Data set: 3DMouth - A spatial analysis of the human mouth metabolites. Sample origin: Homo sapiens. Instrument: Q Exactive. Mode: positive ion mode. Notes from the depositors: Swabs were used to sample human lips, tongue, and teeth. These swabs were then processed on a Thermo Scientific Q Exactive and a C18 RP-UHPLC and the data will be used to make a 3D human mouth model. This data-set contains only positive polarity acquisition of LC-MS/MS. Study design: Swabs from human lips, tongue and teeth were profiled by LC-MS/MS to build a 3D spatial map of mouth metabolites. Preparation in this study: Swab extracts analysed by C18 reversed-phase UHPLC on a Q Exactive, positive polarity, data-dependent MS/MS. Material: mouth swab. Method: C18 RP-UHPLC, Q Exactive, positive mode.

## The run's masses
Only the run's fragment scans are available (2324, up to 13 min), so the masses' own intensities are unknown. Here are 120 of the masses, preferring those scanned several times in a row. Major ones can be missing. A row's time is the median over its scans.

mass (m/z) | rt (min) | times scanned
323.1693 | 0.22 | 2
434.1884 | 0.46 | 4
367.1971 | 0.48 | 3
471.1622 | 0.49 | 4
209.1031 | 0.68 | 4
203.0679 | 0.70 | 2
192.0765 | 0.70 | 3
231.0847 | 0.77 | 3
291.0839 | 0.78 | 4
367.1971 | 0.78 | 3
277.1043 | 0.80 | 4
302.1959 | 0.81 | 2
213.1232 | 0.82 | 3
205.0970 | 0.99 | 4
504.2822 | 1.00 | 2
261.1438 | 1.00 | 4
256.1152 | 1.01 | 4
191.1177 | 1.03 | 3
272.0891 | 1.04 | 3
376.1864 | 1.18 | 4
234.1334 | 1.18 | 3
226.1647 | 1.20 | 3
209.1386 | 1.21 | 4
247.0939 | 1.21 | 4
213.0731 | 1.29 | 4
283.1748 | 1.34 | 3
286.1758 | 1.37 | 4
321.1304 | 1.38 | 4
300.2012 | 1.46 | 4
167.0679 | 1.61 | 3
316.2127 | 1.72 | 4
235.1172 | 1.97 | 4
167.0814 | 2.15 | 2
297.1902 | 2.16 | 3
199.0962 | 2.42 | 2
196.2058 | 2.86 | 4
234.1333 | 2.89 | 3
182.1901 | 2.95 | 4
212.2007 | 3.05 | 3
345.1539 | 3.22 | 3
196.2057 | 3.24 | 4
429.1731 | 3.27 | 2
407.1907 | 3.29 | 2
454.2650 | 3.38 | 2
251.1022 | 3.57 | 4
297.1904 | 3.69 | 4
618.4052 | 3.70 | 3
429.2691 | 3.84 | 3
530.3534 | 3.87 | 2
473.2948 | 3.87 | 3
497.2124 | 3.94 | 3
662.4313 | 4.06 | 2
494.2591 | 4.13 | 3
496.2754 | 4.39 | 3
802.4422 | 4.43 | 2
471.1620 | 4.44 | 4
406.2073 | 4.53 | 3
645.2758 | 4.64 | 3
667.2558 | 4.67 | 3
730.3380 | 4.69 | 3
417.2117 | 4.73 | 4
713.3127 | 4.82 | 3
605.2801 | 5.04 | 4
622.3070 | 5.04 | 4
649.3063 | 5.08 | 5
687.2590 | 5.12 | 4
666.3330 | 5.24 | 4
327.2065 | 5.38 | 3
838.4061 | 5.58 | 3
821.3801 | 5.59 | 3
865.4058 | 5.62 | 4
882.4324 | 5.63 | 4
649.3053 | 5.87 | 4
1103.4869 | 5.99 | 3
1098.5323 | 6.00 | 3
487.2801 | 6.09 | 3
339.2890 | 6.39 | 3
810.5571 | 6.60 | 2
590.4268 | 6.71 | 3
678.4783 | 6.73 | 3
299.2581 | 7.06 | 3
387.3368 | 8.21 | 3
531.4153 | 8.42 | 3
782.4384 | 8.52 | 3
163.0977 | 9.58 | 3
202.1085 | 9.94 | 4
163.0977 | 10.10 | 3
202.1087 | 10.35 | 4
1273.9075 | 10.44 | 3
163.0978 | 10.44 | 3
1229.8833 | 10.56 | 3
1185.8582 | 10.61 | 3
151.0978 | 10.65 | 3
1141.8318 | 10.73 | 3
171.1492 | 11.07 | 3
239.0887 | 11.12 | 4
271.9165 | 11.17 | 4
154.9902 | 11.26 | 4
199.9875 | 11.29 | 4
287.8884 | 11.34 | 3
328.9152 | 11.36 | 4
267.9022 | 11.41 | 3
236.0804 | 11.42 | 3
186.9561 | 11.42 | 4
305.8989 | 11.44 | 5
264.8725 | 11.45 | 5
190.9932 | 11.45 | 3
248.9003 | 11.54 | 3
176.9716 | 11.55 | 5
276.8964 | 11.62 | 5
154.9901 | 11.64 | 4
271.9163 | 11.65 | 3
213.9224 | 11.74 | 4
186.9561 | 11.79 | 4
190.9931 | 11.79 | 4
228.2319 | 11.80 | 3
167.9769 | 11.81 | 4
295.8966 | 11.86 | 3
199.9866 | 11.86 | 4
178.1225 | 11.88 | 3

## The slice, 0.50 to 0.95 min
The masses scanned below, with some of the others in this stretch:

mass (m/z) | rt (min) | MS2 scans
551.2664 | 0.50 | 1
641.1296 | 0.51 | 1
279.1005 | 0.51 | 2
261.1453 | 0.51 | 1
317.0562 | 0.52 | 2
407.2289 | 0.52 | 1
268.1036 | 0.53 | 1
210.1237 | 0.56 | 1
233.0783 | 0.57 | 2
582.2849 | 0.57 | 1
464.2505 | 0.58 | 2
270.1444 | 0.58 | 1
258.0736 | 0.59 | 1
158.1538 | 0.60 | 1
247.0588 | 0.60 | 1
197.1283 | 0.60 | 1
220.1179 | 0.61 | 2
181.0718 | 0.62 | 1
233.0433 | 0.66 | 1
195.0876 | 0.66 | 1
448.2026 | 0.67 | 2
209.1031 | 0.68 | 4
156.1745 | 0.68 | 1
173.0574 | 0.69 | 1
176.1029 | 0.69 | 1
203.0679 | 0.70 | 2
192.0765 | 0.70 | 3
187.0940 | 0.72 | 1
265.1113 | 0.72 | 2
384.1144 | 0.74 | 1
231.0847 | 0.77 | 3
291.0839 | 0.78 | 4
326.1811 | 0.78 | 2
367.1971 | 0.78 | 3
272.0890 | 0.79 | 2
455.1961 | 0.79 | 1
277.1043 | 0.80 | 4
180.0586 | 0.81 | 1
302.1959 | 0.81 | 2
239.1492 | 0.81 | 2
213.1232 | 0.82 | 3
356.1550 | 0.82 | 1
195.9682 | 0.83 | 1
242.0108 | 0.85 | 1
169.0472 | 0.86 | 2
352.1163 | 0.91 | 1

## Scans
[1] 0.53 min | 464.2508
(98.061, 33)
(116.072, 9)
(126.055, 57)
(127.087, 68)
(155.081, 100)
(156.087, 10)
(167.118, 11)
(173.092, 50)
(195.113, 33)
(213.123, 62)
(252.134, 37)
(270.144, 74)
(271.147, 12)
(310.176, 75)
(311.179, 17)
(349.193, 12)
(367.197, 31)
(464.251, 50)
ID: Likely NCC(=O)N1CCCC1C(=O)N1CCCC1C(=O)N1CCCC1C(=O)N1CCCC1C(=O)O or a close isomer (C22H33N5O6, [M+H]+). Confidence 0.72. Likely class: Polypeptides.
Peak assignments: 126.055 C6H8NO2+; 127.087 C6H11N2O+; 167.118 C9H15N2O+; 173.092 C7H13N2O3+; 195.113 C10H15N2O2+; 213.123 C10H17N2O3+; 252.134 C12H18N3O3+; 270.144 C12H20N3O4+; 310.176 C15H24N3O4+; 367.197 C17H27N4O5+; 464.251 C22H34N5O6+ precursor

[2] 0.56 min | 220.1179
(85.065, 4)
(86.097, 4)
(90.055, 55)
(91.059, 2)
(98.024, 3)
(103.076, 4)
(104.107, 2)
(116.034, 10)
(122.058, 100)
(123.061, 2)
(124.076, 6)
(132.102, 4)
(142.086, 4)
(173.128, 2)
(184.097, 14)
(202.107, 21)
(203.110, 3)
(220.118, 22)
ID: Likely pantothenic acid, CC(C)(CO)C(O)C(=O)NCCC(=O)O (C9H17NO5, [M+H]+). Confidence 0.90.
Peak assignments: 86.097 C5H12N+; 90.055 C3H8NO2+; 103.076 C5H11O2+ from *C(O)C(C)(C)CO; 116.034 C4H6NO3+ from *C(=O)NCCC(=O)O; 124.076 C7H10NO+; 132.102 C6H14NO2+; 184.097 C9H14NO3+; 202.107 C9H16NO4+; 220.118 C9H18NO5+ precursor
Candidates for C9H17NO5 [M+H]+, with the chance of each: pantothenic acid, CC(C)(CO)C(O)C(=O)NCCC(=O)O 90%; not listed 10%

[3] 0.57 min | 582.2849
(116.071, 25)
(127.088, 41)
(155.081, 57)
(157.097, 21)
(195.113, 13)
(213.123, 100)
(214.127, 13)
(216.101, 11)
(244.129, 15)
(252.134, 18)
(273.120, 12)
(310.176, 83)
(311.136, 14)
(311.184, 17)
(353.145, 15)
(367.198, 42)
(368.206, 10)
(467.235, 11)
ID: Likely formula C25H39N7O9 ([M+H]+, ion C25H40N7O9+). Confidence 0.91.
Peak assignments: 116.071 C5H10NO2+; 157.097 C7H13N2O2+; 195.113 C10H15N2O2+; 213.123 C10H17N2O3+; 216.101 C11H12N4O+•; 244.129 C10H18N3O4+; 310.176 C15H24N3O4+; 311.136 C13H19N4O5+; 311.184 C13H23N6O3+; 467.235 C16H33N7O9+•
Candidates for C25H39N7O9 [M+H]+, with the chance of each: NC(=O)CCC(NC(=O)C(N)CO)C(=O)NCC(=O)N1CCCC1C(=O)N1CCCC1C(=O)N1CCCC1C(=O)O (in silico) 22%; not listed 78%

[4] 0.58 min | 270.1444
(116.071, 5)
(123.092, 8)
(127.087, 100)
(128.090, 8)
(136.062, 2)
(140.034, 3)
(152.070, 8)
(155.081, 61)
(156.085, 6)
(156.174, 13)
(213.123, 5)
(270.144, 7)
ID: The ion is C12H20N3O4+. Possibly formed in the source. Confidence 1.00.
Peak assignments: 116.071 C5H10NO2+; 123.092 C7H11N2+; 127.087 C6H11N2O+; 152.070 C8H10NO2+; 213.123 C10H17N2O3+; 270.144 C12H20N3O4+ precursor

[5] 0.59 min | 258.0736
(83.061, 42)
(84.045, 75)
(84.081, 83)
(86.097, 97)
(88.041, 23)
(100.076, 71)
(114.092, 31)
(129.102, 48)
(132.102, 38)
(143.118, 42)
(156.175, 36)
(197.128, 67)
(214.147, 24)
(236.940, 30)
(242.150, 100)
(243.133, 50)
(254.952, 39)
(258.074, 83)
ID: Elutes with scan 2, and together they fit one molecule, C9H17NO5, as [M+H]+ there and [M+K]+ here. That would make the ion C9H17KNO5+.

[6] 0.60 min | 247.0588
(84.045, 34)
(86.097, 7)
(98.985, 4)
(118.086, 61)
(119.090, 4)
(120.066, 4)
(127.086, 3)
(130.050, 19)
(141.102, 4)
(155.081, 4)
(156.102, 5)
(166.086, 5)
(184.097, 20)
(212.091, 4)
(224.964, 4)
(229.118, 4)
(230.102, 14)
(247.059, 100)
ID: Tentative composition C9H12KN4O2+. Another ion of the same compound would help confirm this.

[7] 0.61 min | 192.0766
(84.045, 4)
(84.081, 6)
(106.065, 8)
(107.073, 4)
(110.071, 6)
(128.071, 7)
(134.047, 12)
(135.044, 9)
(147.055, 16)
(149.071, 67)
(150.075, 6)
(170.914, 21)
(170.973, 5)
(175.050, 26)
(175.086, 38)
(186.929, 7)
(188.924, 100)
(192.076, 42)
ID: Likely formula C9H9N3O2 ([M+H]+, ion C9H10N3O2+).

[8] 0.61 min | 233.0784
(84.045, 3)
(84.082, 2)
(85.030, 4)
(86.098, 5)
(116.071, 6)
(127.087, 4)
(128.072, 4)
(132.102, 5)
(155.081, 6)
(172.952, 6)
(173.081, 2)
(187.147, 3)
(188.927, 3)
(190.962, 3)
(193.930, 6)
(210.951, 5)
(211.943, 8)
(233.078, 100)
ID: Low-mass fragments fit 127.087 C6H11N2O+, 116.071 C5H10NO2+, 84.045 C4H6NO+. Commonly read as 84.045 (glutamate or glutamine fragment), though other structures fit. No confident formula. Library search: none.

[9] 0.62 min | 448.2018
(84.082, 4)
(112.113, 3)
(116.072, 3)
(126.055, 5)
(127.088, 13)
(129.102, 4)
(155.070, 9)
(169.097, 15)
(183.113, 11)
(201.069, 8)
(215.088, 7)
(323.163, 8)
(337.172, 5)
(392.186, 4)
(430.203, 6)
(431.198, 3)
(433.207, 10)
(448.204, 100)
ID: Low-mass fragments fit 129.102 C6H13N2O+, 126.055 C6H8NO2+. No confident formula. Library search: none.

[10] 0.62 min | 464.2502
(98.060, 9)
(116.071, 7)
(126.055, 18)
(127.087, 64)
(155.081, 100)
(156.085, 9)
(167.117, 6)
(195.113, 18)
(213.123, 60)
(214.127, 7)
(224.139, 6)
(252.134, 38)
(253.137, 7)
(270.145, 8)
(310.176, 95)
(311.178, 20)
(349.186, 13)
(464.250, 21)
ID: Likely NCC(=O)N1CCCC1C(=O)N1CCCC1C(=O)N1CCCC1C(=O)N1CCCC1C(=O)O or a close isomer (C22H33N5O6, [M+H]+). Confidence 0.73.
Peak assignments: 98.060 C5H8NO+; 116.071 C5H10NO2+; 126.055 C6H8NO2+; 127.087 C6H11N2O+; 167.117 C9H15N2O+; 195.113 C10H15N2O2+; 213.123 C10H17N2O3+; 252.134 C12H18N3O3+; 270.145 C12H20N3O4+; 310.176 C15H24N3O4+; 349.186 C17H25N4O4+; 464.250 C22H34N5O6+ precursor

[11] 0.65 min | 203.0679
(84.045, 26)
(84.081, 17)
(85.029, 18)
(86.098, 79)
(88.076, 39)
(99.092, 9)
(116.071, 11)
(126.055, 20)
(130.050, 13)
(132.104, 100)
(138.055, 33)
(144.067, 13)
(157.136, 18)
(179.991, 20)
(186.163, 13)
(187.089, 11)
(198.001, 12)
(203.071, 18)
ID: Low-mass fragments fit 130.050 C5H8NO3+, 126.055 C6H8NO2+, 116.071 C5H10NO2+, 99.092 C5H11N2+, 88.076 C4H10NO+, 85.029 C4H5O2+, 84.081 C5H10N+, 84.045 C4H6NO+. Commonly read as 84.081 (lysine or pipecolate immonium), 84.045 (glutamate or glutamine fragment), though other structures fit. No confident formula. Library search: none.

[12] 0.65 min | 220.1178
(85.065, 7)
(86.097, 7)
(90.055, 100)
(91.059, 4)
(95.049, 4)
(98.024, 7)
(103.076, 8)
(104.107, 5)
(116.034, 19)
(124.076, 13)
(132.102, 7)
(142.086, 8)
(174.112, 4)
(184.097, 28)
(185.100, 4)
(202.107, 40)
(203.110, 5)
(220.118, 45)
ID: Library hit: pantothenic acid; C9H17NO5; [M+H]+; CC(C)(CO)C(O)C(=O)NCCC(=O)O.
Peak assignments: 85.065 C5H9O+; 86.097 C5H12N+; 90.055 C3H8NO2+; 95.049 C6H7O+; 98.024 C4H4NO2+; 103.076 C5H11O2+ from *C(O)C(C)(C)CO; 116.034 C4H6NO3+ from *C(=O)NCCC(=O)O; 124.076 C7H10NO+; 142.086 C7H12NO2+; 174.112 C8H16NO3+; 184.097 C9H14NO3+; 202.107 C9H16NO4+; 220.118 C9H18NO5+ precursor

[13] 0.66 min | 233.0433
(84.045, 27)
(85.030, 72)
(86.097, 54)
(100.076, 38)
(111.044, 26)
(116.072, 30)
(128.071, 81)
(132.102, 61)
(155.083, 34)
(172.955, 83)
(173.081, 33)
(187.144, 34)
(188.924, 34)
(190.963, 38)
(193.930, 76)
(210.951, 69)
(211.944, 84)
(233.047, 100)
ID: Low-mass fragments fit 128.071 C6H10NO2+, 111.044 C6H7O2+, 100.076 C5H10NO+, 84.045 C4H6NO+. Commonly read as 84.045 (glutamate or glutamine fragment), though other structures fit. No confident formula. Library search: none.

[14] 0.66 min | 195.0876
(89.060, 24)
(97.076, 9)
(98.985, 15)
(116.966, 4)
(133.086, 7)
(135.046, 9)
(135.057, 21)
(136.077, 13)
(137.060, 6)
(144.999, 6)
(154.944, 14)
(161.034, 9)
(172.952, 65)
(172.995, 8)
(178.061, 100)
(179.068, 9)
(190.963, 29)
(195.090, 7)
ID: The ion is C8H11N4O2+.

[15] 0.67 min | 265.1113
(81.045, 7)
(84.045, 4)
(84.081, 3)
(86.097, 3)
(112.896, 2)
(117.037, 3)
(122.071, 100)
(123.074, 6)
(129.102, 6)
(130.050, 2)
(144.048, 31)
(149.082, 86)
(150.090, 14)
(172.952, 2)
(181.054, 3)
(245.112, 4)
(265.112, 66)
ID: The ion is C12H17N4OS+. Confidence 1.00.
Peak assignments: 81.045 C4H5N2+; 84.045 C4H6NO+; 122.071 C6H8N3+; 129.102 C6H13N2O+; 144.048 C6H10NOS+; 149.082 C7H9N4+; 150.090 C7H10N4+•; 265.112 C12H17N4OS+ precursor

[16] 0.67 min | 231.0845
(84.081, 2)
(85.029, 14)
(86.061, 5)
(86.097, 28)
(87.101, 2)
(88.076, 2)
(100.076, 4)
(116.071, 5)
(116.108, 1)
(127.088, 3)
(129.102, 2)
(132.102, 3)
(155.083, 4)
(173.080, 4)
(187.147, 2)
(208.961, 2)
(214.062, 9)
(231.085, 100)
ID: Tentative composition C9H12N4NaO2+. A better scan would help confirm this.

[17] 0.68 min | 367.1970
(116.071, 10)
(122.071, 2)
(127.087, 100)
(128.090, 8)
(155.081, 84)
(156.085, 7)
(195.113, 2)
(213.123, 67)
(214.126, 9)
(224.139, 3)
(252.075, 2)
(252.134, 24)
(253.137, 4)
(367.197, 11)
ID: Tentatively NCC(=O)N1CCCC1C(=O)N1CCCC1C(=O)N1CCCC1C(=O)O or a related isomer (C17H26N4O5, [M+H]+). Confidence 0.63.
Peak assignments: 116.071 C5H10NO2+; 127.087 C6H11N2O+; 213.123 C10H17N2O3+; 252.134 C12H18N3O3+; 367.197 C17H27N4O5+ precursor

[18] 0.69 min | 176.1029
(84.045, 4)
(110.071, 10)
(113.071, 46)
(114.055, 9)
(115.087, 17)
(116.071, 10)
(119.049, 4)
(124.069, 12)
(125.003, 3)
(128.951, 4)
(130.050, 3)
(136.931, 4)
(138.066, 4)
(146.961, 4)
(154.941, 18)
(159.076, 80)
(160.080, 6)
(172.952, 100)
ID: The ion is C6H14N3O3+. Confidence 1.00.
Peak assignments: 84.045 C4H6NO+; 110.071 C5H8N3+; 113.071 C5H9N2O+; 114.055 C5H8NO2+; 115.087 C5H11N2O+; 116.071 C5H10NO2+; 159.076 C6H11N2O3+

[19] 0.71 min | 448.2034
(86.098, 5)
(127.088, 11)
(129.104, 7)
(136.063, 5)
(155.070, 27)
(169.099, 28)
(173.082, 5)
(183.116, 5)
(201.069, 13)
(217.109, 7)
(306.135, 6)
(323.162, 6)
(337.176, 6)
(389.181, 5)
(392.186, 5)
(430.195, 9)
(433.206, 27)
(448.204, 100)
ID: Precursor loses H2O to 430.195. No confident formula. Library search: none.

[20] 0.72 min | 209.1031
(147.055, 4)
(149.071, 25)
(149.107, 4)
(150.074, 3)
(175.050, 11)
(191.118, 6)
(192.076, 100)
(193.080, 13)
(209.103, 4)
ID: Appears at about the same time as scan 7, and the two masses fit one molecule, C9H9N3O2, as [M+H]+ there and [M+NH4]+ here. The ion is then C9H13N4O2+.
Peak assignments: 149.071 C8H9N2O+; 192.076 C9H10N3O2+; 209.103 C9H13N4O2+ precursor
Candidates, with the chance of each: [3-(carbamoylamino)-4-methylphenyl]urea, Cc1ccc(NC(N)=O)cc1NC(N)=O as [M+H]+ 19%; [3-(carbamoylamino)-2-methylphenyl]urea, Cc1c(NC(N)=O)cccc1NC(N)=O as [M+H]+ 6%; (3-isocyanato-4-methylphenyl)urea, Cc1ccc(NC(N)=O)cc1N=C=O as [M+NH4]+ 5%; not listed 70%

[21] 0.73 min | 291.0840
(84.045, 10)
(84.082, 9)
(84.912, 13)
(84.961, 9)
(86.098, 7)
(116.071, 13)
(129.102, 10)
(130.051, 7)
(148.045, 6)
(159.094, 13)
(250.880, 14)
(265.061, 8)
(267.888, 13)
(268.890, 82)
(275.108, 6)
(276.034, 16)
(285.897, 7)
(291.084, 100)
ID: Low-mass fragments fit 129.102 C6H13N2O+, 116.071 C5H10NO2+, 84.082 C5H10N+, 84.045 C4H6NO+. No confident formula. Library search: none.

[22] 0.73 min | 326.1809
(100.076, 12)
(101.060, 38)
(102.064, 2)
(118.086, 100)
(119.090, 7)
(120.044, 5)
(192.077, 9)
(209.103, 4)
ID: Tentative formulas, best first: C13H28NO8+, score 0.69. If C13H28NO8+: assigned ions: 209.103 C8H17O6+, 101.060 C5H9O2+. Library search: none.

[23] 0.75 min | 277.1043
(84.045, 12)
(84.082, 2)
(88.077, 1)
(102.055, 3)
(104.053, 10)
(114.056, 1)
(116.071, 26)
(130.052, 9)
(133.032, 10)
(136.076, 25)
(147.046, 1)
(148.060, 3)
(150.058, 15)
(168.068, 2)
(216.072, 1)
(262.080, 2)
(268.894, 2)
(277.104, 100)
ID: The ion is C10H22KO6+. Another ion of the same compound would help confirm this.

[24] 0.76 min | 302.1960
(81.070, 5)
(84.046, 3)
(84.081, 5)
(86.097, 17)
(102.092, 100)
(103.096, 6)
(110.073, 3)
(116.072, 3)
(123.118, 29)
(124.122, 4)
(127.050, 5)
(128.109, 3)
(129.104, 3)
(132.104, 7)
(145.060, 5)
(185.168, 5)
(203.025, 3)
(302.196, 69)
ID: Likely formula C15H27NO5 ([M+H]+, ion C15H28NO5+). A better scan would help confirm this. Confidence 0.78.
Peak assignments: 81.070 C6H9+; 84.081 C5H10N+; 86.097 C5H12N+; 102.092 C5H12NO+; 302.196 C15H28NO5+ precursor
Candidates for C15H27NO5 [M+H]+, with the chance of each: CC1(C)CC(O)CC(C)(C)N1CCOC(=O)CCC(=O)O 42%; not listed 58%

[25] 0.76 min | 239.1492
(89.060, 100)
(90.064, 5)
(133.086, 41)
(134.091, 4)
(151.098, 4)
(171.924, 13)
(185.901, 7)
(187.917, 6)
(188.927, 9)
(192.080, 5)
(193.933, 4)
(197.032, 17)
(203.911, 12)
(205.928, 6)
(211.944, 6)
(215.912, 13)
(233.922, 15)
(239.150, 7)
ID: Likely formula C10H22O6 ([M+H]+, ion C10H23O6+). Confidence 0.83.
Peak assignments: 89.060 C4H9O2+; 133.086 C6H13O3+; 239.150 C10H23O6+ precursor
Candidates for C10H22O6 [M+H]+, with the chance of each: pentaethylene glycol, OCCOCCOCCOCCOCCO 43%; not listed 57%

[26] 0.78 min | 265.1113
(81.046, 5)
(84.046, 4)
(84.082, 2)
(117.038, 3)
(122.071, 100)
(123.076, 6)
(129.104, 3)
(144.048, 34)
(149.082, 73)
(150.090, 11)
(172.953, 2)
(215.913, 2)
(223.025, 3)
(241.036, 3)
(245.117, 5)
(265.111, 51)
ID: The ion is C12H17N4OS+. Confidence 1.00.
Peak assignments: 122.071 C6H8N3+; 144.048 C6H10NOS+; 149.082 C7H9N4+; 150.090 C7H10N4+•; 265.111 C12H17N4OS+ precursor

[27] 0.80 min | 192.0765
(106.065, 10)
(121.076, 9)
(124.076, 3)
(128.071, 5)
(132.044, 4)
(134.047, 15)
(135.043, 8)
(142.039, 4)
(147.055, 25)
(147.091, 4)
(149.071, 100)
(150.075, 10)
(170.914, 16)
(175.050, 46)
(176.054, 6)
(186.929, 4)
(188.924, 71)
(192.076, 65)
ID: Likely formula C9H9N3O2 ([M+H]+, ion C9H10N3O2+). Confidence 0.90.
Peak assignments: 106.065 C7H8N+; 121.076 C7H9N2+; 132.044 C8H6NO+; 134.047 C7H6N2O+•; 147.055 C8H7N2O+; 149.071 C8H9N2O+; 175.050 C9H7N2O2+; 192.076 C9H10N3O2+ precursor

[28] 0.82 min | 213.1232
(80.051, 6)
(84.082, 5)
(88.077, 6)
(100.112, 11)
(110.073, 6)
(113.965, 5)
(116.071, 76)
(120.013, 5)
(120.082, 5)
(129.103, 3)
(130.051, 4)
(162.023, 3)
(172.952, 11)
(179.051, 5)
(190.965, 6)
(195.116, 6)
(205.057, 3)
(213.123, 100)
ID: The ion is C10H17N2O3+. Possibly formed in the source. Confidence 0.95.
Peak assignments: 100.112 C6H14N+; 116.071 C5H10NO2+; 129.103 C6H13N2O+; 213.123 C10H17N2O3+ precursor

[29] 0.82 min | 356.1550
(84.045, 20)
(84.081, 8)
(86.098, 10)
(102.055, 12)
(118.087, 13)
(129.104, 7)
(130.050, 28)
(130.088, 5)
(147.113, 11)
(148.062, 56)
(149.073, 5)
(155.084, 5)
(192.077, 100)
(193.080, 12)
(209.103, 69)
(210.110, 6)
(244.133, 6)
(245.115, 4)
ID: Low-mass fragments fit 148.062 C6H6N5+, 147.113 C6H15N2O2+, 130.050 C5H8NO3+, 118.087 C5H12NO2+, 102.055 C4H8NO2+, 84.081 C5H10N+, 84.045 C4H6NO+. Commonly read as 84.045 (glutamate or glutamine fragment), though other structures fit. No confident formula. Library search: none.

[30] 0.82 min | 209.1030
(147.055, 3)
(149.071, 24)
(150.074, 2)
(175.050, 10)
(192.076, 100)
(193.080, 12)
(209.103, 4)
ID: This mass peaks at the same time as that of scan 7, and together they fit one molecule, C9H9N3O2, as [M+H]+ there and [M+NH4]+ here. The ion is then C9H13N4O2+.
Peak assignments: 149.071 C8H9N2O+; 192.076 C9H10N3O2+; 209.103 C9H13N4O2+ precursor

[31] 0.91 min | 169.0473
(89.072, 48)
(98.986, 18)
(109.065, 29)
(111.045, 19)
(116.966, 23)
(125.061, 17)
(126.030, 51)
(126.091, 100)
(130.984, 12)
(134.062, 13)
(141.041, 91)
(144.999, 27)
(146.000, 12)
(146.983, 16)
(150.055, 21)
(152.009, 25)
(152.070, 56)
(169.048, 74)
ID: Low-mass fragments fit 89.072 C3H9N2O+. No confident formula. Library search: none.

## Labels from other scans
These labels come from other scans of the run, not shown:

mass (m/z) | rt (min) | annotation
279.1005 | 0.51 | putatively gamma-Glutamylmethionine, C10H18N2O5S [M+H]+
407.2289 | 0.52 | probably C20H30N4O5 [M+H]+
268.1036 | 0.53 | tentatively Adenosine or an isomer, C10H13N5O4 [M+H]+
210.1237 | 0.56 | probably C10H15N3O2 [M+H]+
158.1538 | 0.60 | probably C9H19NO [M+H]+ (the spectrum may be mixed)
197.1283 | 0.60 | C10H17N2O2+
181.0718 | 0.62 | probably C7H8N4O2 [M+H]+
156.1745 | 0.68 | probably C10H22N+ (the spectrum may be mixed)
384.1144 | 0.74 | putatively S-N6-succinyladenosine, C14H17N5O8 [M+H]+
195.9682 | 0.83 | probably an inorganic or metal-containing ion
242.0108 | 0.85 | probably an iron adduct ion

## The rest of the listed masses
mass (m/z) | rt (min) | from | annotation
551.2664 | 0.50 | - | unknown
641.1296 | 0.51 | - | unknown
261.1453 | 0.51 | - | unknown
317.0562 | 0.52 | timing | probably [M+K]+ of the molecule that gives 279.1005 (putatively gamma-Glutamylmethionine)
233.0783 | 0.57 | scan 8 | unknown
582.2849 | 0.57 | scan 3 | probably C25H39N7O9 [M+H]+
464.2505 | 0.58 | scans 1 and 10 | likely NCC(=O)N1CCCC1C(=O)N1CCCC1C(=O)N1CCCC1C(=O)N1CCCC1C(=O)O or an isomer, C22H33N5O6 [M+H]+
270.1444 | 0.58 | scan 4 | C12H20N3O4+
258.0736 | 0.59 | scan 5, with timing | probably [M+K]+ of the molecule that gives 220.1179 (likely pantothenic acid)
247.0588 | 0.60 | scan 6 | tentatively C9H12KN4O2+
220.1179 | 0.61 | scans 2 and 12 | likely pantothenic acid, C9H17NO5 [M+H]+
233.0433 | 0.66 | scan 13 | unknown
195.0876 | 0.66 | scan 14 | probably C8H11N4O2+
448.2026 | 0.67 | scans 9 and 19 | unknown
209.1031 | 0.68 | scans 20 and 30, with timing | probably [M+NH4]+ of the molecule that gives 192.0765 (C9H9N3O2)
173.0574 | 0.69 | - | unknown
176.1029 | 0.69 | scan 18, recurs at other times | C6H14N3O3+ (perhaps background, or a peak's tail)
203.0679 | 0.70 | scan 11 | unknown
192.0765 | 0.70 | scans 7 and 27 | probably C9H9N3O2 [M+H]+
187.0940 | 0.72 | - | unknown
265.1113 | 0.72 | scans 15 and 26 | C12H17N4OS+
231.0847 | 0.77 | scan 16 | tentatively C9H12N4NaO2+
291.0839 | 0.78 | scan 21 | unknown
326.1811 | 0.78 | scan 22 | unknown
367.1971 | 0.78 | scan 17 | tentatively NCC(=O)N1CCCC1C(=O)N1CCCC1C(=O)N1CCCC1C(=O)O or an isomer, C17H26N4O5 [M+H]+
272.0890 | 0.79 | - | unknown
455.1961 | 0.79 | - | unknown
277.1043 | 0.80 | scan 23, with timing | probably [M+K]+ of the molecule that gives 239.1492 (C10H22O6)
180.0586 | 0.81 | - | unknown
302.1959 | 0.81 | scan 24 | probably C15H27NO5 [M+H]+
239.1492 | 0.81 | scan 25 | probably C10H22O6 [M+H]+
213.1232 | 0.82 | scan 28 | C10H17N2O3+
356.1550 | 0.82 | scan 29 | unknown
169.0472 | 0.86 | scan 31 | unknown
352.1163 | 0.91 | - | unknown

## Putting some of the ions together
- At 0.51 min, 2 masses probably come from one molecule, putatively gamma-Glutamylmethionine (C10H18N2O5S): 279.1005 [M+H]+ and 317.0562 [M+K]+.
- At 0.61 min, 2 masses probably come from one molecule, likely pantothenic acid (C9H17NO5): 220.1179 [M+H]+ and 258.0736 [M+K]+.
- At 0.70 min, 2 masses probably come from one molecule, C9H9N3O2: 192.0765 [M+H]+ and 209.1031 [M+NH4]+.
- At 0.81 min, 2 masses probably come from one molecule, C10H22O6: 239.1492 [M+H]+ and 277.1043 [M+K]+.